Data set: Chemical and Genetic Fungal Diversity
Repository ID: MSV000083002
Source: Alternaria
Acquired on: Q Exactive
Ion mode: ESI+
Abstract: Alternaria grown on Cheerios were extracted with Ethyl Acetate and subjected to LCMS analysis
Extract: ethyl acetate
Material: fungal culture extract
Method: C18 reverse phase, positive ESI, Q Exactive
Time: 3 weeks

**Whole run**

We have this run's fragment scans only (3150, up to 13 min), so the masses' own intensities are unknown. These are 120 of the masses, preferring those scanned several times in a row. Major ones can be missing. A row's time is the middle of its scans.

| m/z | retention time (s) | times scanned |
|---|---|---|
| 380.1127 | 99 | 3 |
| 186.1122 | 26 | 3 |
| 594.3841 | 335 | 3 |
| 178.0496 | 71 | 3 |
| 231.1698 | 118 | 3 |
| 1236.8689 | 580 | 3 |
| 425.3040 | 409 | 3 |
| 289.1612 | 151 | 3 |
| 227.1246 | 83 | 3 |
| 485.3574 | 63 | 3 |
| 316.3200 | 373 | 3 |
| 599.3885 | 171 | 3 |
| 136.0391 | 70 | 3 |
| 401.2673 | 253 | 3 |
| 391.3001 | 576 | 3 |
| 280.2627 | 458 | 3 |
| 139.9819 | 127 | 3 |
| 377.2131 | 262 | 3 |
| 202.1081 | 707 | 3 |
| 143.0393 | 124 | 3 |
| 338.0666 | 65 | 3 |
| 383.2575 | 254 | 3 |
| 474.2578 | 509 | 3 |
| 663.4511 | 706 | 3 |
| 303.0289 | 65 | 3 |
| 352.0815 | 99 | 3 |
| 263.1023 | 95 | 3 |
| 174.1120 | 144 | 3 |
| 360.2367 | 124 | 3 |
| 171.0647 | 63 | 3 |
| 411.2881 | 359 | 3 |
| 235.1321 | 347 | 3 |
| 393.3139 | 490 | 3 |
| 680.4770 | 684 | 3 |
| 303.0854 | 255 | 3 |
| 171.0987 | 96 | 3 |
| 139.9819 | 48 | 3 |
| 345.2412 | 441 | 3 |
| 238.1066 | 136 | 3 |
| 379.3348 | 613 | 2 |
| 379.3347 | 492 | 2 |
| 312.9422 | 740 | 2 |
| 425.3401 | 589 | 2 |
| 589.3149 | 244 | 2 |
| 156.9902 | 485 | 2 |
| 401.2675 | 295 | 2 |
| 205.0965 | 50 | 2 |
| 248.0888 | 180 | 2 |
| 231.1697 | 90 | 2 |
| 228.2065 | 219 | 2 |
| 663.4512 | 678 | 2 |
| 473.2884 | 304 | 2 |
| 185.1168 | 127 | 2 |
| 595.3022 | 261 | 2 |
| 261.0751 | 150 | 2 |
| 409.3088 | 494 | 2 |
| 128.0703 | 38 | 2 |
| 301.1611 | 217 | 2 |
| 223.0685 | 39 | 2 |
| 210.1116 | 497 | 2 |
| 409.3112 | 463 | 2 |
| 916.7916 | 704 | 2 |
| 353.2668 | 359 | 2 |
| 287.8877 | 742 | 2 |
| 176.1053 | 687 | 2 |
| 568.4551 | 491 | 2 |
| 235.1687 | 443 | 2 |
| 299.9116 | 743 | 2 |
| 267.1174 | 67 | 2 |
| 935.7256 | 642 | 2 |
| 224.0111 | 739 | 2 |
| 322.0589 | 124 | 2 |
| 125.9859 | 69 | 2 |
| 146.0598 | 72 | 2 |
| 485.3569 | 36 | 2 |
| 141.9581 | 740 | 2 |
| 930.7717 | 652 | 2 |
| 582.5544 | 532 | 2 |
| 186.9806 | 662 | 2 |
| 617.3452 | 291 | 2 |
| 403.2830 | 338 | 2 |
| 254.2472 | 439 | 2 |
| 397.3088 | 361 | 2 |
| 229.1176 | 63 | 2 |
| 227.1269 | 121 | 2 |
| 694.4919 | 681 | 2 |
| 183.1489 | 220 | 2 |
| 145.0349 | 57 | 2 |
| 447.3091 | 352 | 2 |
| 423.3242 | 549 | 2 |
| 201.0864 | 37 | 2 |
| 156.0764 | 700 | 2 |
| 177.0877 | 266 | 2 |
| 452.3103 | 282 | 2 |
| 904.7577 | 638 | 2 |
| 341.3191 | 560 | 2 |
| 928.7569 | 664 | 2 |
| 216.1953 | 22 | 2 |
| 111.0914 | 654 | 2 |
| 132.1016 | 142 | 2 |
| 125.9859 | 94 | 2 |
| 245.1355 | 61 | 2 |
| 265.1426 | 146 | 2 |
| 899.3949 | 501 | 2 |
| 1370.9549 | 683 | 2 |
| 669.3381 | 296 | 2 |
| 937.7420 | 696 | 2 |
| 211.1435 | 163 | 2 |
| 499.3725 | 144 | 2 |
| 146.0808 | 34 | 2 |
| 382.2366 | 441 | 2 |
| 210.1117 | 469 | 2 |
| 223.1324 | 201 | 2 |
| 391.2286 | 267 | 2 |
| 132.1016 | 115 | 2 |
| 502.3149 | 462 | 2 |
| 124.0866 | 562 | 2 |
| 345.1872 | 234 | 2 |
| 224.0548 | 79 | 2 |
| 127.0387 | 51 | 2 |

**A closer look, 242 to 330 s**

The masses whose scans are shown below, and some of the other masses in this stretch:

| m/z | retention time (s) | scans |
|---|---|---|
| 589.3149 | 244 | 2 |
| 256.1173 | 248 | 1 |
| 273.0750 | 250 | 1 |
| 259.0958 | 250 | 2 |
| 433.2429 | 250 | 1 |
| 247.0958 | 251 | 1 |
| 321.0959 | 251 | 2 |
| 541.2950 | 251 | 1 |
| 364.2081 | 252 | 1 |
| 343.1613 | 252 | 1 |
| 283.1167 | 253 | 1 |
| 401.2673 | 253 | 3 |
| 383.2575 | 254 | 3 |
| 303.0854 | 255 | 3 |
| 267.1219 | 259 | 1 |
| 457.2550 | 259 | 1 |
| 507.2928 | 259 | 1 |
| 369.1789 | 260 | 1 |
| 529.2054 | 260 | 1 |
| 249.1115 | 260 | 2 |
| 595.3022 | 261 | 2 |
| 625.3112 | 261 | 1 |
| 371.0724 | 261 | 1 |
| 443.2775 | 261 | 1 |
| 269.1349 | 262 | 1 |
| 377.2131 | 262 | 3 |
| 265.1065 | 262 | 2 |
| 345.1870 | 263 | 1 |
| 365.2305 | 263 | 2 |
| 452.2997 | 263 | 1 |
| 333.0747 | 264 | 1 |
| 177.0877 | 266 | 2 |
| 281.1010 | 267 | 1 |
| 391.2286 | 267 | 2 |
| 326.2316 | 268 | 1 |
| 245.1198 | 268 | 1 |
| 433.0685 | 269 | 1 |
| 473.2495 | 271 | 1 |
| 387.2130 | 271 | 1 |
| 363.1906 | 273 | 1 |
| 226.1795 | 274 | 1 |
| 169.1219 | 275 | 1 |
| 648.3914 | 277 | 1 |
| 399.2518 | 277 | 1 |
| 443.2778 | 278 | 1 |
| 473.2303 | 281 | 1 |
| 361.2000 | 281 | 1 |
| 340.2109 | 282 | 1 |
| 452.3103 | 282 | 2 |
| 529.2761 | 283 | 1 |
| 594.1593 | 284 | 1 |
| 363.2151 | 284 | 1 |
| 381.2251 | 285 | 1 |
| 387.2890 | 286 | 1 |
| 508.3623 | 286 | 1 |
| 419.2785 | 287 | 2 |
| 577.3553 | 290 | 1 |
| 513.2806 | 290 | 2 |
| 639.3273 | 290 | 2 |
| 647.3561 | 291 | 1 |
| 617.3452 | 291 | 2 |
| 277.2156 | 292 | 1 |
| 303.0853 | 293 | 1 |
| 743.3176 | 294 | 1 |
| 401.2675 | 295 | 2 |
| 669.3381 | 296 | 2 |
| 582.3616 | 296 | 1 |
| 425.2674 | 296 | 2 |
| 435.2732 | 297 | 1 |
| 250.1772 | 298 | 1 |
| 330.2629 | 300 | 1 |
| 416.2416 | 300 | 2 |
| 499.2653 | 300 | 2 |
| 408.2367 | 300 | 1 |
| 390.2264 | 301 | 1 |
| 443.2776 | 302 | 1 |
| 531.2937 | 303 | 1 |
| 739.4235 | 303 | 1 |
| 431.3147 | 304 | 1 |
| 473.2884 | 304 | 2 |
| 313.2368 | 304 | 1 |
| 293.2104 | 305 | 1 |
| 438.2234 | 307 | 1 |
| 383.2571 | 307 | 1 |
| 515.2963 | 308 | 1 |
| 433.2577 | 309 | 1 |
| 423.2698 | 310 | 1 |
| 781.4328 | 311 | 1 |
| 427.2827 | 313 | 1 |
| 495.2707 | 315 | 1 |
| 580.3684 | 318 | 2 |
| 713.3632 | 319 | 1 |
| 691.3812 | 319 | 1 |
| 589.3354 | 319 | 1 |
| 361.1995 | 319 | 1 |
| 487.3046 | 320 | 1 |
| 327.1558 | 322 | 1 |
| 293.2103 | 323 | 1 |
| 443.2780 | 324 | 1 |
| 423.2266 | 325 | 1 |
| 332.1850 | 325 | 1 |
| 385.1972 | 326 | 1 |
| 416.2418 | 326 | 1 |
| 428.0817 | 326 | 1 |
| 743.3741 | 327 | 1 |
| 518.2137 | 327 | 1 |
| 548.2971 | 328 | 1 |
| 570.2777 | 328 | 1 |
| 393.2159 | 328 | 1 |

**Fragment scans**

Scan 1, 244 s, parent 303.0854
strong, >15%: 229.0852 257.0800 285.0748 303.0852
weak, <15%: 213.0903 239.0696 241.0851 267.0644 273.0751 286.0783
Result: The ion is C16H15O6+. Estimated probability 1.00.
Annotated peaks: 303.0852 C16H15O6+ (precursor); 285.0748 C16H13O5+ (H2O lost); 267.0644 C16H11O4+ (2 H2O lost); 257.0800 C15H13O4+ (CH2O2 lost); 241.0851 C15H13O3+ (CH2O3 lost); 239.0696 C15H11O3+ (CH2O2 + H2O lost); 229.0852 C14H13O3+ (C2H2O3 lost); 213.0903 C14H13O2+ (C2H2O4 lost)

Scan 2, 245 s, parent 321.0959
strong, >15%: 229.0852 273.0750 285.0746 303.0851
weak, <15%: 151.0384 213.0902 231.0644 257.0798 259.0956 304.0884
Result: Tentatively barceloneic acid A, COc1cc(O)c(Oc2cc(C)cc(O)c2C(=O)O)c(CO)c1 or a related isomer (C16H16O7, [M+H]+). Estimated probability 0.54.
Annotated peaks: 303.0851 C16H15O6+ (H2O lost); 285.0746 C16H13O5+ (2 H2O lost); 273.0750 C15H13O5+ (CH4O2 lost); 259.0956 C15H15O4+ (CH2O3 lost); 257.0798 C15H13O4+ (CH2O2 + H2O lost); 231.0644 C13H11O4+ (C3H6O3 lost); 229.0852 C14H13O3+ (C2H4O4 lost); 213.0902 C14H13O2+; 151.0384 C8H7O3+

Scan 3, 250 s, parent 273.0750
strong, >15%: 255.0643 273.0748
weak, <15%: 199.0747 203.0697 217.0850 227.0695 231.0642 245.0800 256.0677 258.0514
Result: The ion is C15H13O5+. Estimated probability 1.00.
Annotated peaks: 273.0748 C15H13O5+ (precursor); 255.0643 C15H11O4+ (H2O lost); 245.0800 C14H13O4+ (CO lost); 231.0642 C13H11O4+ (C2H2O lost); 227.0695 C14H11O3+ (CH2O2 lost); 217.0850 C13H13O3+ (C2O2 lost); 203.0697 C12H11O3+ (C3H2O2 lost); 199.0747 C13H11O2+ (C2H2O3 lost)

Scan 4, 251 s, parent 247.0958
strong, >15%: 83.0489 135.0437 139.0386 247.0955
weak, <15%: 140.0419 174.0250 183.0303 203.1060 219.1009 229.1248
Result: The ion is C14H15O4+. Estimated probability 1.00.
Annotated peaks: 247.0955 C14H15O4+ (precursor); 219.1009 C13H15O3+ (CO lost); 203.1060 C13H15O2+ (CO2 lost); 139.0386 C7H7O3+; 135.0437 C8H7O2+; 83.0489 C5H7O+
Chance of each structure: 0.07 COc1cc(-c2c(C)cccc2O)oc(=O)c1C as [M+H]+ (in silico); 0.06 Infectopyrone, COc1cc(C(C)=CC(C)=CC(=O)O)oc(=O)c1C as [M+H-H2O]+; 0.03 COc1cc(=O)oc(C=CC=CC=CC=O)c1C as [M+H]+ (in silico); 0.84 other

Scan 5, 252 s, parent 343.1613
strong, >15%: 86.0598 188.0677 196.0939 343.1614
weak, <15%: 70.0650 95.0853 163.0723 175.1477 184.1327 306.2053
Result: Tentative composition C17H24N2NaO4+. A better scan would help confirm this. Estimated probability 0.66.
Annotated peaks: 343.1614 C17H24N2NaO4+ (precursor); 196.0939 C8H15NNaO3+; 188.0677 C9H11NNaO2+; 184.1327 C10H18NO2+; 175.1477 C13H19+; 163.0723 C8H12NaO2+; 95.0853 C7H11+; 86.0598 C4H8NO+; 70.0650 C4H8N+

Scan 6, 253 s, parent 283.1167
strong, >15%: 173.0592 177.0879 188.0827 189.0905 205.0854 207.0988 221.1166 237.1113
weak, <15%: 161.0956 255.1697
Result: Ion C14H19O6+, likely [M+H]+ of C14H18O6; structure open. Estimated probability 0.92.
Annotated peaks: 237.1113 C13H17O4+ (CH2O2 lost); 221.1166 C13H17O3+ (CH2O3 lost); 205.0854 C12H13O3+ (C2H6O3 lost); 189.0905 C12H13O2+ (C2H6O4 lost); 188.0827 C12H12O2+•; 173.0592 C11H9O2+; 161.0956 C11H13O+

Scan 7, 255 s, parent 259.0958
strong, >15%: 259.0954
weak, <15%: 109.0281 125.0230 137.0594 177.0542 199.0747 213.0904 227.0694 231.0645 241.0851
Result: The ion is C15H15O4+. Estimated probability 1.00.
Annotated peaks: 259.0954 C15H15O4+ (precursor); 241.0851 C15H13O3+ (H2O lost); 231.0645 C13H11O4+ (C2H4 lost); 227.0694 C14H11O3+ (CH4O lost); 213.0904 C14H13O2+ (CH2O2 lost); 199.0747 C13H11O2+ (C2H4O2 lost); 177.0542 C10H9O3+ (C5H6O lost); 137.0594 C8H9O2+; 125.0230 C6H5O3+; 109.0281 C6H5O2+

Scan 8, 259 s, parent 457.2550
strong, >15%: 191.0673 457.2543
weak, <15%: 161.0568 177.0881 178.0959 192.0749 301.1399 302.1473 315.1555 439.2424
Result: Ion C25H38NaO6+, likely [M+Na]+ of C25H38O6; structure open. Estimated probability 0.97.
Annotated peaks: 457.2543 C25H38NaO6+ (precursor); 315.1555 C17H24NaO4+; 302.1473 C16H23NaO4+•; 301.1399 C16H22NaO4+; 191.0673 C9H12NaO3+; 177.0881 C9H14NaO2+; 161.0568 C8H10NaO2+

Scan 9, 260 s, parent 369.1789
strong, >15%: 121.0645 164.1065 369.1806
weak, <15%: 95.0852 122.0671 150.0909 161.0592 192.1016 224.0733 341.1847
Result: Ion C21H25N2O4+, likely [M+H]+ of C21H24N2O4; structure open. Estimated probability 0.97.
Annotated peaks: 369.1806 C21H25N2O4+ (precursor); 341.1847 C20H25N2O3+ (CO lost); 164.1065 C10H14NO+; 161.0592 C10H9O2+; 150.0909 C9H12NO+; 121.0645 C8H9O+
Chance of each structure for C21H24N2O4 [M+H]+: 0.16 COc1ccc(CC2NC(=O)C(Cc3ccc(OC)cc3)N(C)C2=O)cc1 (in silico); 0.04 COc1ccc(CC2C(=O)N(C)C(Cc3ccc(O)cc3)C(=O)N2C)cc1 (in silico); 0.80 other

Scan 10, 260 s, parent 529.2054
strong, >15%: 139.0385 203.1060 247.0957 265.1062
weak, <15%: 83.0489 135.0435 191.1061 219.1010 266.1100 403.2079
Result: The ion is C28H33O10+. Estimated probability 0.99.
Annotated peaks: 265.1062 C14H17O5+; 247.0957 C14H15O4+; 219.1010 C13H15O3+; 203.1060 C13H15O2+; 191.1061 C12H15O2+; 139.0385 C7H7O3+; 135.0435 C8H7O2+; 83.0489 C5H7O+

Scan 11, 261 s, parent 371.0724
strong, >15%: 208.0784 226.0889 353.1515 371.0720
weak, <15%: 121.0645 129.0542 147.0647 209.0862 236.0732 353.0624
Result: Tentative composition C17H16NaO8+. A better scan would help confirm this.

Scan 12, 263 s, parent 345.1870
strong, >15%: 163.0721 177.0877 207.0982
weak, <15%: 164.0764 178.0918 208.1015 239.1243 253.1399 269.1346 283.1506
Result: The ion is C13H25N6O5+. Another ion of the same compound would help confirm this. Estimated probability 0.91.
Annotated peaks: 239.1243 C9H15N6O2+; 177.0877 C7H9N6+; 163.0721 C6H7N6+

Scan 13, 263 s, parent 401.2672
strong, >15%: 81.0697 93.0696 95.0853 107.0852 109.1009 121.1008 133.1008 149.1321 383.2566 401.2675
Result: The ion is C25H37O4+. Estimated probability 1.00.
Annotated peaks: 401.2675 C25H37O4+ (precursor); 383.2566 C25H35O3+ (H2O lost); 149.1321 C11H17+; 133.1008 C10H13+; 121.1008 C9H13+; 109.1009 C8H13+; 107.0852 C8H11+; 95.0853 C7H11+; 93.0696 C7H9+; 81.0697 C6H9+

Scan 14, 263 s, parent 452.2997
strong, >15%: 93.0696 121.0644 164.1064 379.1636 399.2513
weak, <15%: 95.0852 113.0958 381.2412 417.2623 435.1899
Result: Comes out with scan 8, and the two masses fit one molecule, C25H38O6, as [M+Na]+ there and [M+NH4]+ here. That would make the ion C25H42NO6+.
Annotated peaks: 417.2623 C25H37O5+ (H2O + NH3 lost); 399.2513 C25H35O4+ (2 H2O + NH3 lost); 381.2412 C25H33O3+; 164.1064 C10H14NO+; 121.0644 C8H9O+; 113.0958 C7H13O+; 95.0852 C7H11+; 93.0696 C7H9+

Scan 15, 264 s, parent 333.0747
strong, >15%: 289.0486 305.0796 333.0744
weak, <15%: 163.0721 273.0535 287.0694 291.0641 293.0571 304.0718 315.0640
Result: The ion is C20H13O5+. Estimated probability 0.99.
Annotated peaks: 333.0744 C20H13O5+ (precursor); 315.0640 C20H11O4+ (H2O lost); 305.0796 C19H13O4+ (CO lost); 304.0718 C19H12O4+•; 291.0641 C18H11O4+ (C2H2O lost); 287.0694 C19H11O3+ (CH2O2 lost)

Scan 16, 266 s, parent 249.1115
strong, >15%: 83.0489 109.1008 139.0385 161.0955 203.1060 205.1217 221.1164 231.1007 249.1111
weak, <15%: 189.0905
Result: The ion is C14H17O4+. Estimated probability 1.00.
Annotated peaks: 249.1111 C14H17O4+ (precursor); 231.1007 C14H15O3+ (H2O lost); 221.1164 C13H17O3+ (CO lost); 205.1217 C13H17O2+ (CO2 lost); 203.1060 C13H15O2+ (CH2O2 lost); 189.0905 C12H13O2+ (C2H4O2 lost); 161.0955 C11H13O+ (C3H4O3 lost); 139.0385 C7H7O3+; 109.1008 C8H13+; 83.0489 C5H7O+

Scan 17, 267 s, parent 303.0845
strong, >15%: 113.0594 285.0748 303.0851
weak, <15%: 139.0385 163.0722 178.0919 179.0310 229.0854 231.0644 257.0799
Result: This mass peaks at the same time as that of scan 2, and together they fit one molecule, C16H16O7, as [M+H]+ there and [M+H-H2O]+ here. So this ion is probably C16H15O6+.
Annotated peaks: 303.0851 C16H15O6+ (precursor); 285.0748 C16H13O5+ (H2O lost); 257.0799 C15H13O4+ (CH2O2 lost); 231.0644 C13H11O4+ (C3H4O2 lost); 229.0854 C14H13O3+ (C2H2O3 lost); 139.0385 C7H7O3+; 113.0594 C6H9O2+

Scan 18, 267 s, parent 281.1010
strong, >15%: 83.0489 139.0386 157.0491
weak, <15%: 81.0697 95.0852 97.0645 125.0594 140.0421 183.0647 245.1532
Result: Ion C14H17O6+, likely [M+H]+ of C14H16O6; structure open. Estimated probability 0.85.
Annotated peaks: 183.0647 C9H11O4+ (C5H6O2 lost); 157.0491 C7H9O4+; 139.0386 C7H7O3+; 125.0594 C7H9O2+; 83.0489 C5H7O+

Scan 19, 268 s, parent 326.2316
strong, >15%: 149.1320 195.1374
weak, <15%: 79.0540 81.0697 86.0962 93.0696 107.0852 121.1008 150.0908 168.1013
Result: The ion is C18H32NO4+. Estimated probability 1.00.
Annotated peaks: 195.1374 C12H19O2+; 168.1013 C9H14NO2+; 150.0908 C9H12NO+; 149.1320 C11H17+; 121.1008 C9H13+; 107.0852 C8H11+; 93.0696 C7H9+; 86.0962 C5H12N+; 81.0697 C6H9+; 79.0540 C6H7+

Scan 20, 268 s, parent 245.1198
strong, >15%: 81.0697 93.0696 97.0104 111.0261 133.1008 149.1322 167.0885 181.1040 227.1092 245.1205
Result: The ion is C12H21O3S+. Estimated probability 0.99.
Annotated peaks: 245.1205 C12H21O3S+ (precursor); 227.1092 C12H19O2S+ (H2O lost); 181.1040 C11H17S+ (CH2O2 + H2O lost); 167.0885 C10H15S+ (C2H6O3 lost); 149.1322 C11H17+ (CH4O3S lost); 133.1008 C10H13+; 111.0261 C6H7S+; 97.0104 C5H5S+; 93.0696 C7H9+; 81.0697 C6H9+

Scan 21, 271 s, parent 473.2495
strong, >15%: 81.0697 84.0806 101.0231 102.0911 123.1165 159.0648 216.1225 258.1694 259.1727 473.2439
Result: Small ions: 159.0648 C7H11O4+, 123.1165 C9H15+, 102.0911 C5H12NO+, 101.0231 C4H5O3+, 84.0806 C5H10N+, 81.0697 C6H9+. Formula: undetermined. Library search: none.

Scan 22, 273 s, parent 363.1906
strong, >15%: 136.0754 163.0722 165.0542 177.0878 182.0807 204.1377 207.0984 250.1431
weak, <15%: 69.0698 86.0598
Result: Ion C19H27N2O5+, likely [M+H]+ of C19H26N2O5; structure open. Estimated probability 0.99.
Annotated peaks: 250.1431 C14H20NO3+; 204.1377 C13H18NO+; 182.0807 C9H12NO3+; 165.0542 C9H9O3+; 136.0754 C8H10NO+; 86.0598 C4H8NO+; 69.0698 C5H9+
Chance of each structure for C19H26N2O5 [M+H]+: 0.21 CC(=O)NC(C)C(=O)NC(Cc1ccc(OCC=C(C)C)cc1)C(=O)O (in silico); 0.79 other

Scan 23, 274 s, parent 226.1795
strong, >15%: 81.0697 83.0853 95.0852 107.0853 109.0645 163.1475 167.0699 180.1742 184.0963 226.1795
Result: The ion is C13H24NO2+. Estimated probability 0.98.
Annotated peaks: 226.1795 C13H24NO2+ (precursor); 180.1742 C12H22N+ (CH2O2 lost); 163.1475 C12H19+ (CH5NO2 lost); 109.0645 C7H9O+; 107.0853 C8H11+; 95.0852 C7H11+; 83.0853 C6H11+; 81.0697 C6H9+

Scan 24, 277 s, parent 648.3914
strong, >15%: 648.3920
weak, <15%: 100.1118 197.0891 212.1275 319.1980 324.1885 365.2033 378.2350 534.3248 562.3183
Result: Ion C31H55N5NaO8+, likely [M+Na]+ of C31H55N5O8; structure open. Estimated probability 0.98.
Annotated peaks: 648.3920 C31H55N5NaO8+ (precursor); 562.3183 C26H45N5NaO7+ (C5H10O lost); 534.3248 C25H45N5NaO6+; 324.1885 C14H27N3NaO4+; 319.1980 C16H28N2NaO3+; 212.1275 C11H18NO3+; 197.0891 C7H14N2NaO3+; 100.1118 C6H14N+

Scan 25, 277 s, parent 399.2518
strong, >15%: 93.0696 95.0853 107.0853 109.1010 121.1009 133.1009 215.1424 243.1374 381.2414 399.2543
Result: The ion is C25H35O4+. Estimated probability 1.00.
Annotated peaks: 399.2543 C25H35O4+ (precursor); 381.2414 C25H33O3+ (H2O lost); 243.1374 C16H19O2+; 215.1424 C15H19O+; 133.1009 C10H13+; 121.1009 C9H13+; 109.1010 C8H13+; 107.0853 C8H11+; 95.0853 C7H11+; 93.0696 C7H9+

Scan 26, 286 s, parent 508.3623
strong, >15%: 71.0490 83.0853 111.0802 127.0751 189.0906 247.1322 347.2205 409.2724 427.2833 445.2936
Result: Ion C29H50NO6+, likely [M+NH4]+ of C29H46O6; structure open. Estimated probability 0.76.
Annotated peaks: 445.2936 C27H41O5+; 427.2833 C27H39O4+; 409.2724 C27H37O3+; 347.2205 C21H31O4+; 247.1322 C15H19O3+; 189.0906 C12H13O2+; 127.0751 C7H11O2+; 111.0802 C7H11O+; 83.0853 C6H11+; 71.0490 C4H7O+

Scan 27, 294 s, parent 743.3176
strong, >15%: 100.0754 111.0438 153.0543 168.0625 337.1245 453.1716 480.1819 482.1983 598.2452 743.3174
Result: Small ions: 153.0543 C8H9O3+, 111.0438 C6H7O2+, 100.0754 C5H10NO+. Formula: undetermined. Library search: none.

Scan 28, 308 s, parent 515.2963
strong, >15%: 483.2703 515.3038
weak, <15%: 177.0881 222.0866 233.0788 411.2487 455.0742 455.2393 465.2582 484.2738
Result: Losses from the precursor: CH4O to 483.2703. Formula: undetermined. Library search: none.

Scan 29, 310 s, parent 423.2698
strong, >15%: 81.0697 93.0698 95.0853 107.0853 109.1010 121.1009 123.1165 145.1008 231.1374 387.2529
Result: Tentative composition C22H40NaO6+. Another ion of the same compound would help confirm this. Estimated probability 0.60.
Annotated peaks: 231.1374 C15H19O2+; 145.1008 C11H13+; 123.1165 C9H15+; 121.1009 C9H13+; 109.1010 C8H13+; 107.0853 C8H11+; 95.0853 C7H11+; 93.0698 C7H9+; 81.0697 C6H9+

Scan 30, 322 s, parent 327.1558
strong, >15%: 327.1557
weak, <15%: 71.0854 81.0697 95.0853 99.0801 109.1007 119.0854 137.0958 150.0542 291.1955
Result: Ion C18H24NaO4+, likely [M+Na]+ of C18H24O4; structure open. Another ion of the same compound would help confirm this. Estimated probability 0.88.
Annotated peaks: 327.1557 C18H24NaO4+ (precursor); 137.0958 C9H13O+; 119.0854 C9H11+; 109.1007 C8H13+; 99.0801 C6H11O+; 95.0853 C7H11+; 81.0697 C6H9+; 71.0854 C5H11+

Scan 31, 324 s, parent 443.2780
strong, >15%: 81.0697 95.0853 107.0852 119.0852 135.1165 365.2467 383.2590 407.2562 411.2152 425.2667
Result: Losses from the precursor: H2O to 425.2667, 2 H2O to 407.2562. Small ions: 135.1165 C10H15+, 119.0852 C9H11+, 107.0852 C8H11+, 95.0853 C7H11+, 81.0697 C6H9+. Formula: undetermined. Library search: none.

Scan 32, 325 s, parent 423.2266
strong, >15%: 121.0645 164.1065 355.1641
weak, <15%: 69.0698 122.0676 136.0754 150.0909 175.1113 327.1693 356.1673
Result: Likely Alternarizine B, COc1ccc(CC2C(=O)NC(Cc3ccc(OCC=C(C)C)cc3)C(=O)N2C)cc1 or a close isomer (C25H30N2O4, [M+H]+). Estimated probability 0.74.
Annotated peaks: 355.1641 C20H23N2O4+ (C5H8 lost); 327.1693 C19H23N2O3+ (C6H8O lost); 175.1113 C12H15O+; 164.1065 C10H14NO+; 150.0909 C9H12NO+; 136.0754 C8H10NO+; 121.0645 C8H9O+; 69.0698 C5H9+

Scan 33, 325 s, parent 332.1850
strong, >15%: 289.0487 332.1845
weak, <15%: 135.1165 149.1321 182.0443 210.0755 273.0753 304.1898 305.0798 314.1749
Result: The ion is C19H26NO4+.

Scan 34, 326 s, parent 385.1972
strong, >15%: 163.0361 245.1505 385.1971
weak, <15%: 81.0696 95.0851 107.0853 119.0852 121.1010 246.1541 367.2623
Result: Ion C21H30NaO5+, likely [M+Na]+ of C21H30O5; structure open. Estimated probability 0.70.
Annotated peaks: 385.1971 C21H30NaO5+ (precursor); 245.1505 C14H22NaO2+; 163.0361 C7H8NaO3+
Chance of each structure for C21H30O5 [M+Na]+: 0.06 Talarolutin A, CC1CC(=O)C2=C(O1)OC1(C)CCC3C(C)(C)C(O)CC(=O)C3(C)C1C2; 0.04 CC1CC(=O)C2=C(O1)OC1(C)CCC3(O)C(C)(C)CCC(=O)C3(C)C1C2; 0.90 other

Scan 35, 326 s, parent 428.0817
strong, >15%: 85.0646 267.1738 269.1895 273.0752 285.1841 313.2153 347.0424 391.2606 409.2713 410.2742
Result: Small ions: 85.0646 C5H9O+. Formula: undetermined. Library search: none.

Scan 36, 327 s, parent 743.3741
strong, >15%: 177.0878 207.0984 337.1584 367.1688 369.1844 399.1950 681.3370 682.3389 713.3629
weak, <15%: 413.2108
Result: Tentative composition C42H56NaO10+. A better scan would help confirm this. Estimated probability 0.73.
Annotated peaks: 713.3629 C41H54NaO9+ (CH2O lost); 681.3370 C40H50NaO8+ (C2H6O2 lost); 413.2108 C28H29O3+; 399.1950 C27H27O3+; 369.1844 C26H25O2+; 367.1688 C26H23O2+; 337.1584 C25H21O+; 207.0984 C10H16NaO3+; 177.0878 C9H14NaO2+

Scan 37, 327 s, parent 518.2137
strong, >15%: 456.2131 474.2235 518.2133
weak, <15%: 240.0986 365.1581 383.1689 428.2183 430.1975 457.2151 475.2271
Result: Ion C28H33NNaO7+, likely [M+Na]+ of C28H33NO7; structure open. Estimated probability 0.98. Likely class: Cytochalasans.
Annotated peaks: 518.2133 C28H33NNaO7+ (precursor); 474.2235 C27H33NNaO5+ (CO2 lost); 456.2131 C27H31NNaO4+ (CH2O3 lost); 430.1975 C25H29NNaO4+ (C3H4O3 lost); 428.2183 C26H31NNaO3+ (C2H2O4 lost); 383.1689 C20H26NNaO5+•; 365.1581 C19H25O7+; 240.0986 C13H15NNaO2+

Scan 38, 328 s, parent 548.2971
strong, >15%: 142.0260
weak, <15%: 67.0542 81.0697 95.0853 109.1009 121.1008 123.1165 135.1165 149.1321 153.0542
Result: Tentatively AKML D, CC1CCCC=CCCCCCCCCC(O)C(O)C2OC2C(OP(=O)(O)OCCN)CC=CC(=O)O1 (C26H46NO9P, [M+H]+). Estimated probability 0.67.
Annotated peaks: 153.0542 C8H9O3+; 149.1321 C11H17+; 142.0260 C2H9NO4P+; 135.1165 C10H15+; 123.1165 C9H15+; 121.1008 C9H13+; 109.1009 C8H13+; 95.0853 C7H11+; 81.0697 C6H9+; 67.0542 C5H7+
Chance of each structure for C26H46NO9P [M+H]+: 0.67 AKML D, CC1CCCC=CCCCCCCCCC(O)C(O)C2OC2C(OP(=O)(O)OCCN)CC=CC(=O)O1; 0.33 other

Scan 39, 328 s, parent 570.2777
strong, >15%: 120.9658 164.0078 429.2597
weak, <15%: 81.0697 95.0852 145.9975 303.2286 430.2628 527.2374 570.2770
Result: Elutes with scan 38, and the two masses fit one molecule, C26H46NO9P, as [M+H]+ there and [M+Na]+ here. [M+Na]+ of C26H46NO9P, probably AKML D, CC1CCCC=CCCCCCCCCC(O)C(O)C2OC2C(OP(=O)(O)OCCN)CC=CC(=O)O1. Estimated probability 0.73.
Annotated peaks: 570.2770 C26H46NNaO9P+ (precursor); 527.2374 C24H41NaO9P+ (C2H5N lost); 429.2597 C24H38NaO5+; 164.0078 C2H8NNaO4P+
Chance of each structure for C26H46NO9P [M+Na]+: 0.73 AKML D, CC1CCCC=CCCCCCCCCC(O)C(O)C2OC2C(OP(=O)(O)OCCN)CC=CC(=O)O1; 0.27 other

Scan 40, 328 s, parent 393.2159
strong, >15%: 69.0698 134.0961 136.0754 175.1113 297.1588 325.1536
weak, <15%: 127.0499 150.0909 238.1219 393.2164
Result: Likely Alternarizine A, CC(C)=CCOc1ccc(CC2NC(=O)C(Cc3ccccc3)N(C)C2=O)cc1 or a close isomer (C24H28N2O3, [M+H]+). Estimated probability 0.72.
Annotated peaks: 393.2164 C24H29N2O3+ (precursor); 325.1536 C19H21N2O3+ (C5H8 lost); 297.1588 C18H21N2O2+ (C6H8O lost); 238.1219 C16H16NO+; 175.1113 C12H15O+; 150.0909 C9H12NO+; 136.0754 C8H10NO+; 134.0961 C9H12N+; 127.0499 C5H7N2O2+; 69.0698 C5H9+

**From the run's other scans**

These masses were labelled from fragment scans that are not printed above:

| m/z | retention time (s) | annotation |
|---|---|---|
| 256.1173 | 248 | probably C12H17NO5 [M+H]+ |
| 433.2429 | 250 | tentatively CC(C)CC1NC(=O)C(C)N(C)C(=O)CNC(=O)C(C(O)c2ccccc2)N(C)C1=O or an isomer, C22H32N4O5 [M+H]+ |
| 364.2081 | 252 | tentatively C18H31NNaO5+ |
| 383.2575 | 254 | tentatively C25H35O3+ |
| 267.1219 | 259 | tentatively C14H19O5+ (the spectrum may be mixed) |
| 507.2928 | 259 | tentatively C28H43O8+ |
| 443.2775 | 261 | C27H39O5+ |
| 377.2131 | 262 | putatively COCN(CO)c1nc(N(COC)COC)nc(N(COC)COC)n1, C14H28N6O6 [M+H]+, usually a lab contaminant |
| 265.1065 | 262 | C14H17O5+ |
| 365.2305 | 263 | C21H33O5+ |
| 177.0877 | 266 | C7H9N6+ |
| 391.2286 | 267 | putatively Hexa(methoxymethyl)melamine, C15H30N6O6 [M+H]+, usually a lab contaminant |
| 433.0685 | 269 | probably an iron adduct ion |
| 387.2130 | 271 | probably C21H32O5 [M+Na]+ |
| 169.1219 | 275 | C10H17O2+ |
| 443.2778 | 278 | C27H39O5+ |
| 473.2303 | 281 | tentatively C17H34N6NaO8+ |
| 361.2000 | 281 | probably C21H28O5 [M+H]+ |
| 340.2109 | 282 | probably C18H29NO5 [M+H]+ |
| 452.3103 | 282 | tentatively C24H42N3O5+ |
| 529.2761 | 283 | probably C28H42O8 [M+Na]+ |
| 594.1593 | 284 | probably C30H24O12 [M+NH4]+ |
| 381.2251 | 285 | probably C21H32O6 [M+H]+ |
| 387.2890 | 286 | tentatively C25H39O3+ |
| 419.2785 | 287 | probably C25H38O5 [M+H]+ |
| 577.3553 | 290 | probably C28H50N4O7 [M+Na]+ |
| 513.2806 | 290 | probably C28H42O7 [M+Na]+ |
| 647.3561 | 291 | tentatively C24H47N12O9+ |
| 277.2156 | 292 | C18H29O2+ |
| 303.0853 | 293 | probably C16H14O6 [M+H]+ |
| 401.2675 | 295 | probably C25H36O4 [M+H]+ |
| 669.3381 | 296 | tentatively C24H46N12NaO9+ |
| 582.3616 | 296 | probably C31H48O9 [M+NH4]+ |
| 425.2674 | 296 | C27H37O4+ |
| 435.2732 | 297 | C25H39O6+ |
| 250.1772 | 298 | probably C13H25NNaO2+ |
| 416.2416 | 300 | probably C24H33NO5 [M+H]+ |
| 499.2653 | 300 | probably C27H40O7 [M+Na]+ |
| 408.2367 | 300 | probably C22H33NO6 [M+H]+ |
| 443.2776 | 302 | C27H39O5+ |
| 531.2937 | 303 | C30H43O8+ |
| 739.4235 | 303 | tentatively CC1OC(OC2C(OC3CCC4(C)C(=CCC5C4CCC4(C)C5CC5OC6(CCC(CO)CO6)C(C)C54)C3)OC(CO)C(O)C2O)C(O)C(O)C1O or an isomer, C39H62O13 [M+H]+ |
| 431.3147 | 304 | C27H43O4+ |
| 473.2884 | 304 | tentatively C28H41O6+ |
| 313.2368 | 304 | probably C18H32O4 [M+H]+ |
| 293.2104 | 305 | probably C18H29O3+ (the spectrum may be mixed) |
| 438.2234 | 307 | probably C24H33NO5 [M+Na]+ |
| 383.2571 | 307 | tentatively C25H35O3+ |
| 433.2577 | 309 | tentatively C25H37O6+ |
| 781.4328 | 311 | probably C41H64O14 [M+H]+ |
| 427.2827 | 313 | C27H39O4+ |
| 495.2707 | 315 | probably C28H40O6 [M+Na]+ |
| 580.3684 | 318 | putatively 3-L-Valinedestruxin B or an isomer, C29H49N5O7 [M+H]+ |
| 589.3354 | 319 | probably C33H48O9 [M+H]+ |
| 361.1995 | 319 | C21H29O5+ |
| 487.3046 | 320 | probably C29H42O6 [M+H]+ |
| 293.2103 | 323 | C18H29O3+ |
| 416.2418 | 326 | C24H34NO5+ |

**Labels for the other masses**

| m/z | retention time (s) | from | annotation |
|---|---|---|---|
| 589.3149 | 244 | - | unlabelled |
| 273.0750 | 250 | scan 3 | C15H13O5+ |
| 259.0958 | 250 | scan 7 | C15H15O4+ |
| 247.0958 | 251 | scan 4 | C14H15O4+ |
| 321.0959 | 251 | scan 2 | tentatively barceloneic acid A or an isomer, C16H16O7 [M+H]+ |
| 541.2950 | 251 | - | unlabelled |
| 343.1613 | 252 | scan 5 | tentatively C17H24N2NaO4+ |
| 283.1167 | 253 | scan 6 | probably C14H18O6 [M+H]+ |
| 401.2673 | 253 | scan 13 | C25H37O4+ |
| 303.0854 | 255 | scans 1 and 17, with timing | probably [M+H-H2O]+ of the molecule that gives 321.0959 (tentatively barceloneic acid A or an isomer) |
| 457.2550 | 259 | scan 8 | probably C25H38O6 [M+Na]+ |
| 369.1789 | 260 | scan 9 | probably C21H24N2O4 [M+H]+ |
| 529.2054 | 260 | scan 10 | C28H33O10+ |
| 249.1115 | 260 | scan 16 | C14H17O4+ |
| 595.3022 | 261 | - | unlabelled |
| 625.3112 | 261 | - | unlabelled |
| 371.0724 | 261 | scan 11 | tentatively C17H16NaO8+ |
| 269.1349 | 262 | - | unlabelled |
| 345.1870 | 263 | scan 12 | probably C13H25N6O5+ |
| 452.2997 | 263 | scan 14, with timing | probably [M+NH4]+ of the molecule that gives 457.2550 (C25H38O6) |
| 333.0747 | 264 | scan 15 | C20H13O5+ |
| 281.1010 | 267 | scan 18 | probably C14H16O6 [M+H]+ |
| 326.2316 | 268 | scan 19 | C18H32NO4+ |
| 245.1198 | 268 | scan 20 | C12H21O3S+ |
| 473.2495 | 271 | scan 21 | unlabelled |
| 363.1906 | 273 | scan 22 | probably C19H26N2O5 [M+H]+ |
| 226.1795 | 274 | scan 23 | C13H24NO2+ |
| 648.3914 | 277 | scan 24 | probably C31H55N5O8 [M+Na]+ |
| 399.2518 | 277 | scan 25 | C25H35O4+ |
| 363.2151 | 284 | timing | probably [M+H-H2O]+ of the molecule that gives 381.2251 (C21H32O6) |
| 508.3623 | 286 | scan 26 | probably C29H46O6 [M+NH4]+ |
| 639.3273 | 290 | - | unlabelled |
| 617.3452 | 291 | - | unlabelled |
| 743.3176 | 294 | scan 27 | unlabelled |
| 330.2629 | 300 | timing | probably [M+NH4]+ of the molecule that gives 313.2368 (C18H32O4) |
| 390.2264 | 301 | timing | probably [M+H-H2O]+ of the molecule that gives 408.2367 (C22H33NO6) |
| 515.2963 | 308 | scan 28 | unlabelled |
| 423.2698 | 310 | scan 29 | tentatively C22H40NaO6+ |
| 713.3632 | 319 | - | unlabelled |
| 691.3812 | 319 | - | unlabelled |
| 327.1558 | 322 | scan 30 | probably C18H24O4 [M+Na]+ |
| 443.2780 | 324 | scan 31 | unlabelled |
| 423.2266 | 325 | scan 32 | likely Alternarizine B or an isomer, C25H30N2O4 [M+H]+ |
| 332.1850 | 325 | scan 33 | probably C19H26NO4+ |
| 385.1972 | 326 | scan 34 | probably C21H30O5 [M+Na]+ |
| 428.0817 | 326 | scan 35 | unlabelled |
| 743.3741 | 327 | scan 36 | tentatively C42H56NaO10+ |
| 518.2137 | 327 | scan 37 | probably C28H33NO7 [M+Na]+ |
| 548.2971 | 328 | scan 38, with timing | probably [M+H]+ of the molecule that gives 570.2777 (likely AKML D) |
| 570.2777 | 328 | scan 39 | likely AKML D, C26H46NO9P [M+Na]+ |
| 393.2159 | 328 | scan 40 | likely Alternarizine A or an isomer, C24H28N2O3 [M+H]+ |

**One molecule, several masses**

- At 251 s, 2 masses probably come from one molecule, tentatively barceloneic acid A or an isomer (C16H16O7): 321.0959 [M+H]+ and 303.0854 [M+H-H2O]+.
- At 259 s, 2 masses probably come from one molecule, C25H38O6: 457.2550 [M+Na]+ and 452.2997 [M+NH4]+.
- At 285 s, 2 masses probably come from one molecule, C21H32O6: 381.2251 [M+H]+ and 363.2151 [M+H-H2O]+.
- At 300 s, 2 masses probably come from one molecule, C22H33NO6: 408.2367 [M+H]+ and 390.2264 [M+H-H2O]+.
- At 304 s, 2 masses probably come from one molecule, C18H32O4: 313.2368 [M+H]+ and 330.2629 [M+NH4]+.
- At 328 s, 2 masses probably come from one molecule, likely AKML D (C26H46NO9P): 570.2777 [M+Na]+ and 548.2971 [M+H]+.